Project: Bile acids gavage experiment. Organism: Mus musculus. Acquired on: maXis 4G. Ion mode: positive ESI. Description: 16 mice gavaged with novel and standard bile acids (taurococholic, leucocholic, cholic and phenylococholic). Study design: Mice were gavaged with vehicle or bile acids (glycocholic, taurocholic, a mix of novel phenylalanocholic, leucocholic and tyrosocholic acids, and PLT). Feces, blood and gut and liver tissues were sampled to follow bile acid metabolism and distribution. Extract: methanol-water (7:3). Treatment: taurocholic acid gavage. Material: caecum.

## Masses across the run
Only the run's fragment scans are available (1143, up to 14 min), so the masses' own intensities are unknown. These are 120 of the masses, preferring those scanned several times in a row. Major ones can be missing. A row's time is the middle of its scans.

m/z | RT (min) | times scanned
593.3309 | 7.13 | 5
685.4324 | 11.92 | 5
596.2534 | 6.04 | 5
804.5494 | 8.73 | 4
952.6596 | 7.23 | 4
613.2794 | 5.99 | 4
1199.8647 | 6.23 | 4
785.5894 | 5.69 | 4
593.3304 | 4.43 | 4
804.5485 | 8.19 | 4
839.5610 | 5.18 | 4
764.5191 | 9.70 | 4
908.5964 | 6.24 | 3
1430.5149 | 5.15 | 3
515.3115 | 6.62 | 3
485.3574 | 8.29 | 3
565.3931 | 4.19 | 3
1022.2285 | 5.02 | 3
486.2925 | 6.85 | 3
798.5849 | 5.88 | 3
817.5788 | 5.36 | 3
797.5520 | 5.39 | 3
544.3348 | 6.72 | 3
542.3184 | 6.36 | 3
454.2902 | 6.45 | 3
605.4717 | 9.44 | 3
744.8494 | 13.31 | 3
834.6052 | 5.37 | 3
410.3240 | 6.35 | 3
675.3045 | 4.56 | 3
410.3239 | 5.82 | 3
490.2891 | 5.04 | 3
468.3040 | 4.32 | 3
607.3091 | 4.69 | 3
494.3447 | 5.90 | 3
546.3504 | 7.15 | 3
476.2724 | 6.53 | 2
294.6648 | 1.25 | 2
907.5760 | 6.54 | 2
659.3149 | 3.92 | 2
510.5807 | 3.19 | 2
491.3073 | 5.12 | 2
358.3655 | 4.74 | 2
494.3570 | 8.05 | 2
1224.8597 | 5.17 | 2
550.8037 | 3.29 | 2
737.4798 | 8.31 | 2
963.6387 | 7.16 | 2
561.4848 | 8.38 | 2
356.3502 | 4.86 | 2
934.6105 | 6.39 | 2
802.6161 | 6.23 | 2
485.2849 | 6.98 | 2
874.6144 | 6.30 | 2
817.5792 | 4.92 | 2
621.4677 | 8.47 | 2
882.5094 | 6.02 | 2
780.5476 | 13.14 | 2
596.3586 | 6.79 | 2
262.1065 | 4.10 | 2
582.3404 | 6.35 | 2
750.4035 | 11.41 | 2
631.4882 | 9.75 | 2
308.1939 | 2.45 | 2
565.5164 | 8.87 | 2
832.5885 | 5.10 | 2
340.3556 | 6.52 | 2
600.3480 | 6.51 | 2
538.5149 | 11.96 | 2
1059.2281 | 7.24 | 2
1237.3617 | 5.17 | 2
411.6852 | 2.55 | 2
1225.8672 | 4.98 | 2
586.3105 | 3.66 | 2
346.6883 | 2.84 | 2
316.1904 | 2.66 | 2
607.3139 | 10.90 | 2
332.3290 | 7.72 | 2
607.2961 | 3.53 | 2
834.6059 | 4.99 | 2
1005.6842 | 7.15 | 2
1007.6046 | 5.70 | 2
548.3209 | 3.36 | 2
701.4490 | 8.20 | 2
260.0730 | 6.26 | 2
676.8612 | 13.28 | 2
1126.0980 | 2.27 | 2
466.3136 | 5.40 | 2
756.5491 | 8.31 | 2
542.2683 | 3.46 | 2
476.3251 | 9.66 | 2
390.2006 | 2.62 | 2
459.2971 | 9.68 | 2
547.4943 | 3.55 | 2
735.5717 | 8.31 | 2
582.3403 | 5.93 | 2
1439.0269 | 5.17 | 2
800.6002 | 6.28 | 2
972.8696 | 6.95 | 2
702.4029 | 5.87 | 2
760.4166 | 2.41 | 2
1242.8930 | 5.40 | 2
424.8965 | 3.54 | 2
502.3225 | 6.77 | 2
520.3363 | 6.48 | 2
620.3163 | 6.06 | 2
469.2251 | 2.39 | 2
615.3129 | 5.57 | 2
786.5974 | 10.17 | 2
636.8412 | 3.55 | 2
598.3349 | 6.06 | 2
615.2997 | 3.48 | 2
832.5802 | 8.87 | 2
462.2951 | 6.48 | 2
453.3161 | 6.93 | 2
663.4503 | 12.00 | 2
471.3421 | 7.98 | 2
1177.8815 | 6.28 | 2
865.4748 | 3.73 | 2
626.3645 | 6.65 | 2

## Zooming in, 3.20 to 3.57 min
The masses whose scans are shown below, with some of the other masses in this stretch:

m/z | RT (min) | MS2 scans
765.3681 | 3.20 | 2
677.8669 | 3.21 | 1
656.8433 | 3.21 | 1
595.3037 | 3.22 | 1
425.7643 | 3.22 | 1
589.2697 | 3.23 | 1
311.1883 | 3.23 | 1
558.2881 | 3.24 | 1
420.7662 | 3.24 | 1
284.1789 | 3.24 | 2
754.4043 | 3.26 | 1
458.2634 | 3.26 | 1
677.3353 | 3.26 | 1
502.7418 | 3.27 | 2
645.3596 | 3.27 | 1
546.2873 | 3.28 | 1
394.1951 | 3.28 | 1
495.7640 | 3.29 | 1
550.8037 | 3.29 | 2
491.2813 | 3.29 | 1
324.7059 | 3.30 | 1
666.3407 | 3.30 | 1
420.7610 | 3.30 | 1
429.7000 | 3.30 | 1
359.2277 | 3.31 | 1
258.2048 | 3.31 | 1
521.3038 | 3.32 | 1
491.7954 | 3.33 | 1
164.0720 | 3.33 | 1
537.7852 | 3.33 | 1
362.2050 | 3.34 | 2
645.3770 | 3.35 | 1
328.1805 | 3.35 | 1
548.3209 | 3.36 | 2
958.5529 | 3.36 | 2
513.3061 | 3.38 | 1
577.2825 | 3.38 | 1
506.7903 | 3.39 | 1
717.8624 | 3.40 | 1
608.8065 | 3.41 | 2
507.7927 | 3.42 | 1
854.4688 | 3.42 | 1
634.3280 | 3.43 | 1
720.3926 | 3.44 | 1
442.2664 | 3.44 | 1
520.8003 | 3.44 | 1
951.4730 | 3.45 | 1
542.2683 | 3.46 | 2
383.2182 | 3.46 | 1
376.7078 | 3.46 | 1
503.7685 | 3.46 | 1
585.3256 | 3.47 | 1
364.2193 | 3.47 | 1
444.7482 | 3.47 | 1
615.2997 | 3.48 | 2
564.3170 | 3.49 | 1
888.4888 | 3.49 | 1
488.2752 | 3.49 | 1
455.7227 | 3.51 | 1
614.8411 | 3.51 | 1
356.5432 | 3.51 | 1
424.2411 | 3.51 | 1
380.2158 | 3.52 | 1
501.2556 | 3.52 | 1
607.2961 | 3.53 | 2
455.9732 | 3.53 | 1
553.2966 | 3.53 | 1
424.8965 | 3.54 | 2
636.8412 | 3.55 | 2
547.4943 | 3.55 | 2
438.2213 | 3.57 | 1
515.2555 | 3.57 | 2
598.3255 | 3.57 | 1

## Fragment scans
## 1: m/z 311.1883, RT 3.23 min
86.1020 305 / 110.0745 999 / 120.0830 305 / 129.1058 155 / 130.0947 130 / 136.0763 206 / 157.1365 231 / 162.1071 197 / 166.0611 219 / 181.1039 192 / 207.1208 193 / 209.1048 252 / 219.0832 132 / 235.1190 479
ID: Small ions: 136.0763 C8H10NO+. Commonly read as 136.0763 (tyrosine immonium), though other structures fit.

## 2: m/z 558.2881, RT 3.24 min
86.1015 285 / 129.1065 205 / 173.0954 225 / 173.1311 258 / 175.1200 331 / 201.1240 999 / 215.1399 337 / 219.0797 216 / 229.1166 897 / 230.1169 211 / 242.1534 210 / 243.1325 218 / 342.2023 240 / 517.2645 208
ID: Tentative composition C26H41N5NaO7+. This spectrum alone may not be enough to confirm it. Confidence 0.63.
Annotated peaks: 201.1240: C9H17N2O3+ | 215.1399: C10H19N2O3+ | 219.0797: C14H9N3+• | 229.1166: C8H18N2NaO4+ | 242.1534: C16H20NO+ | 243.1325: C9H20N2NaO4+ | 342.2023: C16H28N3O5+

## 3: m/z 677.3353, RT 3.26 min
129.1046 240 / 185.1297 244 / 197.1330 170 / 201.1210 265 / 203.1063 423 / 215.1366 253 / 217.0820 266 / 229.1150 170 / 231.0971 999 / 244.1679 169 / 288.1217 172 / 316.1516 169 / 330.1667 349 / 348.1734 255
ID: No confident match or formula.

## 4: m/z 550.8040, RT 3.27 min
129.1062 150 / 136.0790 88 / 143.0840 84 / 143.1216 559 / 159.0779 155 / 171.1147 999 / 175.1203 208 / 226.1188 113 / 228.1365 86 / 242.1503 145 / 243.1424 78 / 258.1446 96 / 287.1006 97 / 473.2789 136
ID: Not annotated.

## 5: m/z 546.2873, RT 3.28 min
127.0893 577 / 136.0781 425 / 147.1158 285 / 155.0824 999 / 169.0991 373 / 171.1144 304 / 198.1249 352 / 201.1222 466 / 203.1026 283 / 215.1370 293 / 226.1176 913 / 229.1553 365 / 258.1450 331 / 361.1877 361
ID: Tentative composition C25H41N5NaO7+. This ion alone may not settle the call. Confidence 0.57.
Annotated peaks: 155.0824: C7H11N2O2+ | 203.1026: C8H15N2O4+ | 215.1370: C8H20N2NaO3+ | 229.1553: C11H21N2O3+ | 258.1450: C11H20N3O4+ | 361.1877: C18H25N4O4+

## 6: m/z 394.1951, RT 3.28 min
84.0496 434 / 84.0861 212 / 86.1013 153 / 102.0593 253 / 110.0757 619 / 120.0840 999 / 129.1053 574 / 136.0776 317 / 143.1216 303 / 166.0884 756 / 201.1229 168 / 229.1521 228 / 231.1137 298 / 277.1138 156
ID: Composition C19H28N3O6+; not identified further. Some main peaks are unassigned, so the spectrum may be mixed.

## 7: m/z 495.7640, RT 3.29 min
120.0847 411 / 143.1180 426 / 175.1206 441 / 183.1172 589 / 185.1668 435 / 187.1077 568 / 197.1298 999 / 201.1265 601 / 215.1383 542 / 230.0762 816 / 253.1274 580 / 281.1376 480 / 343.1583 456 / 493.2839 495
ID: Small ions: 143.1180 C7H15N2O+.

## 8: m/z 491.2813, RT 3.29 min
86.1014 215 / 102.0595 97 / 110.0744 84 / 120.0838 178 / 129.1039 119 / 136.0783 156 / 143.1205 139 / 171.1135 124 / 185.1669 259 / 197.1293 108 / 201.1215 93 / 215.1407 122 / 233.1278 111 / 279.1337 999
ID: Unassigned.

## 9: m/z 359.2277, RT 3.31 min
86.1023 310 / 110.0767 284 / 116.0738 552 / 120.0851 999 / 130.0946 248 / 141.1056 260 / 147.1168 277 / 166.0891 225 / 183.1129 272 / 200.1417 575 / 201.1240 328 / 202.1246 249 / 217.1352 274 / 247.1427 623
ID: Tentative composition C16H31N4O5+. A better scan would help confirm this.

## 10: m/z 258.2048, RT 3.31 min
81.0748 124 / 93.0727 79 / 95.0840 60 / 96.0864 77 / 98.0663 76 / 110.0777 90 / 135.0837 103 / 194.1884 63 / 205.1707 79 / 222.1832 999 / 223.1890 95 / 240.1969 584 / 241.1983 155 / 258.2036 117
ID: Likely formula C14H27NO3 ([M+H]+, ion C14H28NO3+).

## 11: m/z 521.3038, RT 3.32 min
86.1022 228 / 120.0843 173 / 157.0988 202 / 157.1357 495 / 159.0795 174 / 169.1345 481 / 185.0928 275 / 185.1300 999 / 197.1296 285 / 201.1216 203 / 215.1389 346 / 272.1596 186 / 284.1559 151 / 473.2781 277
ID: Small ions: 169.1345 C9H17N2O+.

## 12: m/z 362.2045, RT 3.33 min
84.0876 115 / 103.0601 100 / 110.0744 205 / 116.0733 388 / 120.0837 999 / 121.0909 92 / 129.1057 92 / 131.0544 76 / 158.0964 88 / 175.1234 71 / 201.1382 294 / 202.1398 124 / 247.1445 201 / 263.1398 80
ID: Tentative composition C19H28N3O4+. A better scan would help confirm this. Some main peaks are unassigned, so the spectrum may be mixed.

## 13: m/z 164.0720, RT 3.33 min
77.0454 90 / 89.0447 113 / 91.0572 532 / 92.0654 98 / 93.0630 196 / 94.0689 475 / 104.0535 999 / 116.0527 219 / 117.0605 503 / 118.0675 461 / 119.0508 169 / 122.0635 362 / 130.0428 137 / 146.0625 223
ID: Mass differences fit H2O to 146.0625, C2H2O to 122.0635, CH3NO to 119.0508, CH2O2 to 118.0675.

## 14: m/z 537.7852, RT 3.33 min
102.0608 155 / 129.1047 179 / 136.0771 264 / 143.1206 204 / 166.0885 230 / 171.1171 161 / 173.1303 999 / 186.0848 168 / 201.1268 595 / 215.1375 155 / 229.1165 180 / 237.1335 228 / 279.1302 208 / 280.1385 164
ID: Small ions: 171.1171 C13H15+.

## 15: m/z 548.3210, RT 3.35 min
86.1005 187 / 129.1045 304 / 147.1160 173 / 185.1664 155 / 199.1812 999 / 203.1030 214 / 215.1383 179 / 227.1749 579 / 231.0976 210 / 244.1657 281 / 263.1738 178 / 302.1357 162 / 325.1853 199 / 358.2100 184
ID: Tentative composition C27H50NO8S+. This spectrum alone may not be enough to confirm it. Some main peaks are unassigned, so the spectrum may be mixed.

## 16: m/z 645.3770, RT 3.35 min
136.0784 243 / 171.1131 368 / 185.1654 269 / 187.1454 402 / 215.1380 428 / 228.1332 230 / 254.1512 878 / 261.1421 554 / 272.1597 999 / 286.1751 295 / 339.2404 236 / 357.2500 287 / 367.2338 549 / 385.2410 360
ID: Likely formula C29H52N6O10 ([M+H]+, ion C29H53N6O10+). Confidence 0.95.
Annotated peaks: 171.1131: C8H15N2O2+ | 185.1654: C10H21N2O+ | 187.1454: C9H19N2O2+ | 228.1332: C8H16N6O2+• | 254.1512: C12H20N3O3+ | 286.1751: C11H22N6O3+• | 339.2404: C17H31N4O3+ | 357.2500: C17H33N4O4+ | 385.2410: C13H33N6O7+

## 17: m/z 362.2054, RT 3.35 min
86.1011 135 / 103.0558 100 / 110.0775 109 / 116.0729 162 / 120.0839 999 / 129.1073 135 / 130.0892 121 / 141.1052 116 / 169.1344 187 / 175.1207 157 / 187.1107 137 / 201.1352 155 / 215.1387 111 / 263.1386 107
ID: Likely formula C19H27N3O4 ([M+H]+, ion C19H28N3O4+). Some main peaks are unassigned, so the spectrum may be mixed.

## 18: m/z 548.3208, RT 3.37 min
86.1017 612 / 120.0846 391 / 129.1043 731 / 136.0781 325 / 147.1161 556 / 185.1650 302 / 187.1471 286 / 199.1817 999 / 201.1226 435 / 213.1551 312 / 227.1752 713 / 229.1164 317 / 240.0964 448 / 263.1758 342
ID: Tentative composition C27H50NO8S+. This spectrum alone may not be enough to confirm it. Some main peaks are unassigned, so the spectrum may be mixed.

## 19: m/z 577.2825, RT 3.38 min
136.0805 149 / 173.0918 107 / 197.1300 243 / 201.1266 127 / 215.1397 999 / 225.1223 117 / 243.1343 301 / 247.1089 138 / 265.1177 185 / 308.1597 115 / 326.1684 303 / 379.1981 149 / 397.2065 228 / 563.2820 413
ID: Small ions: 173.0918 C7H13N2O3+.

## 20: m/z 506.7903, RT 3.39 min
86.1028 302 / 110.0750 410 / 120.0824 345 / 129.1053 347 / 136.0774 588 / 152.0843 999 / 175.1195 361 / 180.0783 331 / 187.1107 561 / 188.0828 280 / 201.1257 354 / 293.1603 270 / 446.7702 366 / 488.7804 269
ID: Unknown.

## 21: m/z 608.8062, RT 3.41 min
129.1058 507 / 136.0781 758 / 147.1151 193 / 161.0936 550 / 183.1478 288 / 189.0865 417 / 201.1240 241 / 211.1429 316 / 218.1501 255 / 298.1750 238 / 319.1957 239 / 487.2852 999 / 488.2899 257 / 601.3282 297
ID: No confident match or formula.

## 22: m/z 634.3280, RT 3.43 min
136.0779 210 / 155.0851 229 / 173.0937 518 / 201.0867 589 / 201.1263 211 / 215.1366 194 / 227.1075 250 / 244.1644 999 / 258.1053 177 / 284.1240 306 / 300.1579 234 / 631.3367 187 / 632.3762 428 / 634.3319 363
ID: Small ions: 155.0851 C12H11+.

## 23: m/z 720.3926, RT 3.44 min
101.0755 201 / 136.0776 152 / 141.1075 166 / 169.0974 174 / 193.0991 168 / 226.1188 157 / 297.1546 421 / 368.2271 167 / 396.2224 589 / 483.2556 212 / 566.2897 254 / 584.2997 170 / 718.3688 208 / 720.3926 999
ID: Small ions: 169.0974 C8H13N2O2+.

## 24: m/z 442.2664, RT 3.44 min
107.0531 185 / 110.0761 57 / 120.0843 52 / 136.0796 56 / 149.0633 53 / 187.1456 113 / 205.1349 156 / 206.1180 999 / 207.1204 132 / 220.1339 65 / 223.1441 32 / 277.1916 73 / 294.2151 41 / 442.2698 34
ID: Tentative composition C25H36N3O4+. A better scan would help confirm this. Confidence 0.76.
Annotated peaks: 206.1180: C12H16NO2+ | 220.1339: C13H18NO2+ | 277.1916: C16H25N2O2+ | 442.2698: precursor

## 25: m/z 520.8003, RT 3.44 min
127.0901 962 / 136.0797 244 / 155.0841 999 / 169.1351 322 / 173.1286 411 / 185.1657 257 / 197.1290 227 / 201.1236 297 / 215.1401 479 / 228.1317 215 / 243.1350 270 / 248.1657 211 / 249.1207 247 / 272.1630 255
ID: Unknown.

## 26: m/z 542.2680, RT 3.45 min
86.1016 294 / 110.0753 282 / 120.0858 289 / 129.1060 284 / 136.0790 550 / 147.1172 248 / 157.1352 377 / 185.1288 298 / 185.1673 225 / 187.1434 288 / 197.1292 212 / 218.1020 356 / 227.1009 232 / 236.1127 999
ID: Likely formula C25H39N3O10 ([M+H]+, ion C25H40N3O10+). A better scan would help confirm this. Confidence 0.88.
Annotated peaks: 147.1172: C11H15+ | 185.1288: C9H17N2O2+ | 187.1434: C9H19N2O2+ | 197.1292: C10H17N2O2+ | 218.1020: C9H16NO5+ | 236.1127: C9H18NO6+
Ranked candidates for C25H39N3O10 [M+H]+: 0.15 CC(C)CC(NC(=O)C(NCC(=O)C(O)C(O)C(O)CO)C(C)O)C(=O)NC(Cc1ccccc1)C(=O)O (in silico) | 0.85 none of these

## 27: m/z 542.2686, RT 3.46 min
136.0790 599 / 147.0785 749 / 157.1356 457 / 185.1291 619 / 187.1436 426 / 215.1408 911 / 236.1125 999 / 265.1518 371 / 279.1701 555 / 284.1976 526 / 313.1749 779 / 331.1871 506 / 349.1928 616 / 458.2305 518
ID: Likely formula C25H39N3O10 ([M+H]+, ion C25H40N3O10+). A better scan would help confirm this. Confidence 0.79.
Annotated peaks: 147.0785: C8H9N3+• | 185.1291: C9H17N2O2+ | 187.1436: C9H19N2O2+ | 236.1125: C9H18NO6+ | 279.1701: C15H23N2O3+ | 284.1976: C14H26N3O3+ | 313.1749: C15H25N2O5+ | 331.1871: C15H27N2O6+ | 349.1928: C22H25N2O2+ | 458.2305: C24H32N3O6+
Ranked candidates for C25H39N3O10 [M+H]+: 0.13 CC(C)CC(NC(=O)C(NCC(=O)C(O)C(O)C(O)CO)C(C)O)C(=O)NC(Cc1ccccc1)C(=O)O (in silico) | 0.87 none of these

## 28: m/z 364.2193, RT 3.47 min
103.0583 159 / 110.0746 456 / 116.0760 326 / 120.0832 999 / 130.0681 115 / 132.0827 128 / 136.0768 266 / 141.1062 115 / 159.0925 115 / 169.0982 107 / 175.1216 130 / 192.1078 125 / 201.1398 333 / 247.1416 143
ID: Tentative composition C17H31N3NaO4+. This ion alone may not settle the call. Some main peaks are unassigned, so the spectrum may be mixed.

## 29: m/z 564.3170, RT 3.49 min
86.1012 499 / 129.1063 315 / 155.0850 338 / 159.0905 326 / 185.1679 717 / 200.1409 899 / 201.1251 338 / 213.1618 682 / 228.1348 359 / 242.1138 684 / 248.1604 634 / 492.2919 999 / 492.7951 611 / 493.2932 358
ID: Small ions: 155.0850 C12H11+.

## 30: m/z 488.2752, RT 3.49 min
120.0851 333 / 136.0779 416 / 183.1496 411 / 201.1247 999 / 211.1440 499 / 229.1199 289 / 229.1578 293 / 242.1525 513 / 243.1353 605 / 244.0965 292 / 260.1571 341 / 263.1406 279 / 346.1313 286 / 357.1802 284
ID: Tentative composition C26H38N3O6+. A better scan would help confirm this. Confidence 0.57.
Annotated peaks: 183.1496: C10H19N2O+ | 201.1247: C9H17N2O3+ | 211.1440: C11H19N2O2+ | 229.1578: C14H19N3+• | 243.1353: C11H19N2O4+ | 244.0965: C14H14NO3+ | 260.1571: C20H20+• | 263.1406: C14H19N2O3+ | 357.1802: C20H25N2O4+

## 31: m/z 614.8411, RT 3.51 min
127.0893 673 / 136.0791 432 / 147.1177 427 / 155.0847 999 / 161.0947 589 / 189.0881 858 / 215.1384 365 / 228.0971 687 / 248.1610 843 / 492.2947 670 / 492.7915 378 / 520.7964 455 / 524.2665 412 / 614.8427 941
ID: Small ions: 147.1177 C11H15+.

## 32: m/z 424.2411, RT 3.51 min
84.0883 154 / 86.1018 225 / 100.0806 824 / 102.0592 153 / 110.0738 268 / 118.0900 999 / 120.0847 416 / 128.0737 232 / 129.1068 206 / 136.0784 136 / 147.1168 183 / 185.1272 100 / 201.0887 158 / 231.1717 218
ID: Small ions: 147.1168 C11H15+.

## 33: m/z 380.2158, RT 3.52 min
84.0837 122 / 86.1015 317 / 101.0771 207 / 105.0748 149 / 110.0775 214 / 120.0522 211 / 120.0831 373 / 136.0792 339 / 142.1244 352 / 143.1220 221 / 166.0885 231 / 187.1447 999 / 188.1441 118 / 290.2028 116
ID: Composition C19H30N3O5+; not identified further. Some main peaks are unassigned, so the spectrum may be mixed.

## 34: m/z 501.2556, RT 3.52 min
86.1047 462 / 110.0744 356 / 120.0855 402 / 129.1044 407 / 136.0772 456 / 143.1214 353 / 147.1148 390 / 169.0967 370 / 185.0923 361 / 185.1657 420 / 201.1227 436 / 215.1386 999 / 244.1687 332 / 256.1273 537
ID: No confident match or formula.

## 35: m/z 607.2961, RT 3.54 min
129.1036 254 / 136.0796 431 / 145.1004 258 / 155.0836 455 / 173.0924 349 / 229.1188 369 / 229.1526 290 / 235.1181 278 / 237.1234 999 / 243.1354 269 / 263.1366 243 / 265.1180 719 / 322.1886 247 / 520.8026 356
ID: Small ions: 173.0924 C7H13N2O3+.

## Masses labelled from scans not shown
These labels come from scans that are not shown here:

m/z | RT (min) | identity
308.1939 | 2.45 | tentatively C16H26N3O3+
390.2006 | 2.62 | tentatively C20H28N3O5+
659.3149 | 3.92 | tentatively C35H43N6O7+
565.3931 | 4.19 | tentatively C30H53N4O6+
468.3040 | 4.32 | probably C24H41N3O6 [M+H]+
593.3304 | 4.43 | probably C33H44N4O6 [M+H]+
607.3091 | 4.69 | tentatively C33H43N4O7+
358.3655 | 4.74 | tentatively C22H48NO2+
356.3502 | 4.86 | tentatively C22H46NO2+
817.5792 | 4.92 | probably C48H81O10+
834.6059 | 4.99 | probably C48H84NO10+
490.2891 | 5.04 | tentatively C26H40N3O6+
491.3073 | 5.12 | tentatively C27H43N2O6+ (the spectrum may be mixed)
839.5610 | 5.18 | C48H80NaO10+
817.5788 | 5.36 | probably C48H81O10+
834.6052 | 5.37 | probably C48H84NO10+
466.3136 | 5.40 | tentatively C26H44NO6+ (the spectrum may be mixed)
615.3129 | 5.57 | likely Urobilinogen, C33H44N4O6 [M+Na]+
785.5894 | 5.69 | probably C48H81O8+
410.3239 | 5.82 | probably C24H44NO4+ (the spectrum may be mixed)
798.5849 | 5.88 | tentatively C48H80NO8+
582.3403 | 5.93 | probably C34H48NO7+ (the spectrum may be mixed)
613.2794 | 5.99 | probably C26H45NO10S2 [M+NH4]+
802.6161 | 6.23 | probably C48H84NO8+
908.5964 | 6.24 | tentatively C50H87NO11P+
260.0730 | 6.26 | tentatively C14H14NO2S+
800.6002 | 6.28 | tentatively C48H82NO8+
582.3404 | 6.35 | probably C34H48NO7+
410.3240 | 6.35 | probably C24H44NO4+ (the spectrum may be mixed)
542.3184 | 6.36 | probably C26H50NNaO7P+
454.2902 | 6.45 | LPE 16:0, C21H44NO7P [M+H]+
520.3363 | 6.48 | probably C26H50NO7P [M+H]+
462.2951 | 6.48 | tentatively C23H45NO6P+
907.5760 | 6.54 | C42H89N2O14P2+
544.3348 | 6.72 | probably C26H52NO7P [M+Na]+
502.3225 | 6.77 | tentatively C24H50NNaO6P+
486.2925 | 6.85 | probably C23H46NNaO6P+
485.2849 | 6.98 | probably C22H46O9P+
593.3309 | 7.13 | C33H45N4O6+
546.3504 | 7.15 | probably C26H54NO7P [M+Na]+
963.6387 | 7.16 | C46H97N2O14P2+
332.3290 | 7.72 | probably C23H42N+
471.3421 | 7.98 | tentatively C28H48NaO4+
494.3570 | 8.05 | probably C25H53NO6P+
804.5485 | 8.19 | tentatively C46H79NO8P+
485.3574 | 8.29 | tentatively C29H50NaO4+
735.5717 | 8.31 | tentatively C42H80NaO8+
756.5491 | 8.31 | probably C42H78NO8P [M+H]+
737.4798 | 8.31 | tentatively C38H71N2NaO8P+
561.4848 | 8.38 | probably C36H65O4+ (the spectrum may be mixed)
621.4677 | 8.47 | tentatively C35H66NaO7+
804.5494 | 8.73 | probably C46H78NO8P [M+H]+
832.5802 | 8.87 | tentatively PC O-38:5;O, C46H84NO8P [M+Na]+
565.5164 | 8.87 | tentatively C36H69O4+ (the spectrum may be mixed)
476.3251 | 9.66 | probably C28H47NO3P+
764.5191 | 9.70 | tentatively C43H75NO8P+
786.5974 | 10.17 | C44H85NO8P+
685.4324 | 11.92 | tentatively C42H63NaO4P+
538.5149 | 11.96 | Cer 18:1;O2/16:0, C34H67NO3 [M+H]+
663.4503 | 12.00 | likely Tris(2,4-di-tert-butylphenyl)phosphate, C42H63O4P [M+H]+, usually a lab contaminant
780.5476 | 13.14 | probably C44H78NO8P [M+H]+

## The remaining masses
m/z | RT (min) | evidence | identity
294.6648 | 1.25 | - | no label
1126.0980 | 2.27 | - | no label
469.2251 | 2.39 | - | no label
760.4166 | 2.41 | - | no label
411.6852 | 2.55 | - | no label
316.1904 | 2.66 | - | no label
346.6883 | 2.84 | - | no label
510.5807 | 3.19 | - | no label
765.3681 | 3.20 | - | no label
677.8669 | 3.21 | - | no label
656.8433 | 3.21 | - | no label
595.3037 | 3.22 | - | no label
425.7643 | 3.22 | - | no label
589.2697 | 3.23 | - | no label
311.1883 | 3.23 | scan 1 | no label
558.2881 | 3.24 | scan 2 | tentatively C26H41N5NaO7+
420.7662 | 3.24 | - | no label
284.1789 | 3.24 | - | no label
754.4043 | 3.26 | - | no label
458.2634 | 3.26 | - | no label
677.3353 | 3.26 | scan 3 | no label
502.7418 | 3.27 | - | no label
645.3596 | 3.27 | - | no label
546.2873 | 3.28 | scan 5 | tentatively C25H41N5NaO7+
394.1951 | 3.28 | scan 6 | probably C19H28N3O6+ (the spectrum may be mixed)
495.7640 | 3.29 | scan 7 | no label
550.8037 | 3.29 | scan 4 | no label
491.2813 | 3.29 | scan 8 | no label
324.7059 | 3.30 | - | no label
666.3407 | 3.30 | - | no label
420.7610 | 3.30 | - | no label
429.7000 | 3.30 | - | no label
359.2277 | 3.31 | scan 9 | tentatively C16H31N4O5+
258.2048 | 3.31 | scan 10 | probably C14H27NO3 [M+H]+
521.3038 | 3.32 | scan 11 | no label
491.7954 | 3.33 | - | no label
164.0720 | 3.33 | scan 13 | no label
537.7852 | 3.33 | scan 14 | no label
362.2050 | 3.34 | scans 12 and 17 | probably C19H27N3O4 [M+H]+ (the spectrum may be mixed)
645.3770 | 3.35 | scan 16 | probably C29H52N6O10 [M+H]+
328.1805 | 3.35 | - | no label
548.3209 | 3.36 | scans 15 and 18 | tentatively C27H50NO8S+ (the spectrum may be mixed)
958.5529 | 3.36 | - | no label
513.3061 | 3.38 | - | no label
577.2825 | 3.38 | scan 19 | no label
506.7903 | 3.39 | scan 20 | no label
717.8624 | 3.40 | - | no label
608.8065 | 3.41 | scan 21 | no label
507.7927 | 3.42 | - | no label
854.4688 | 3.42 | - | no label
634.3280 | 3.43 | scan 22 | no label
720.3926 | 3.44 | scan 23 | no label
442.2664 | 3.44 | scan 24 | tentatively C25H36N3O4+
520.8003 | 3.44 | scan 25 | no label
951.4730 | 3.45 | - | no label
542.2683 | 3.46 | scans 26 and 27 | probably C25H39N3O10 [M+H]+
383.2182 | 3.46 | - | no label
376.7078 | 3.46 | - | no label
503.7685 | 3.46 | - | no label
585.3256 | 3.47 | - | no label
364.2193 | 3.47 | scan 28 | tentatively C17H31N3NaO4+ (the spectrum may be mixed)
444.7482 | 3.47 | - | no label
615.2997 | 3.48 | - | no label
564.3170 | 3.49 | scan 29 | no label
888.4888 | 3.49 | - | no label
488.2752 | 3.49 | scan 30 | tentatively C26H38N3O6+
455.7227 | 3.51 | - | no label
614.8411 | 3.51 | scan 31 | no label
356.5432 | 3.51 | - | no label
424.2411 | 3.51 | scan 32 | no label
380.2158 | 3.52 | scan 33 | probably C19H30N3O5+ (the spectrum may be mixed)
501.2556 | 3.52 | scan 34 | no label
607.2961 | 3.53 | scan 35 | no label
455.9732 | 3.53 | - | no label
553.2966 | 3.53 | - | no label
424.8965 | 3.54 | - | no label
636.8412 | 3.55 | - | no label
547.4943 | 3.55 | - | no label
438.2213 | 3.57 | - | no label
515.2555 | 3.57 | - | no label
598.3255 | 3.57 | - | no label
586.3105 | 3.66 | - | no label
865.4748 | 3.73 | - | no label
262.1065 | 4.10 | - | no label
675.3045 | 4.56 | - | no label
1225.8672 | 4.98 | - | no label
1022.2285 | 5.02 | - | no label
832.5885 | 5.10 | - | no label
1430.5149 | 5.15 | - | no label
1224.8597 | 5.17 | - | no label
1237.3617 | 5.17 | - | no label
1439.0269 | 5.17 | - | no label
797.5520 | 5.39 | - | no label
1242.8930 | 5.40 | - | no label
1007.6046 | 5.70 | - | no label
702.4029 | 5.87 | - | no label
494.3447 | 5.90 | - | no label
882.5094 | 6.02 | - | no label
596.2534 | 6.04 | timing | probably [M+H]+ of the molecule that gives 613.2794 (C26H45NO10S2)
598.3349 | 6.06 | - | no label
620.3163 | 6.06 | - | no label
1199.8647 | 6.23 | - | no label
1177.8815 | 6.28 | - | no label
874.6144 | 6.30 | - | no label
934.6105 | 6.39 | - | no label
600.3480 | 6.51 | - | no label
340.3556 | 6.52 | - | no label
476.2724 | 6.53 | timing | probably [M+Na]+ of the molecule that gives 454.2902 (LPE 16:0)
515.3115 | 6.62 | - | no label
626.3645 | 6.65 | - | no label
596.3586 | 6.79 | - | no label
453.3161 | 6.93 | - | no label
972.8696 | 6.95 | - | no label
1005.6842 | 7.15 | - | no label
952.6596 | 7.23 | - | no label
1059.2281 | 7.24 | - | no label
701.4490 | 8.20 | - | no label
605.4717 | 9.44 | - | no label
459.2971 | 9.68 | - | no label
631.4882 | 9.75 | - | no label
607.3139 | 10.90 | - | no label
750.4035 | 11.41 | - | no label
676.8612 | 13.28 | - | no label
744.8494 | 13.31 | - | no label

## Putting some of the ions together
- At 5.99 min, 2 masses probably come from one molecule, C26H45NO10S2: 613.2794 [M+NH4]+ and 596.2534 [M+H]+.
- At 6.45 min, 2 masses probably come from one molecule, LPE 16:0 (C21H44NO7P): 454.2902 [M+H]+ and 476.2724 [M+Na]+.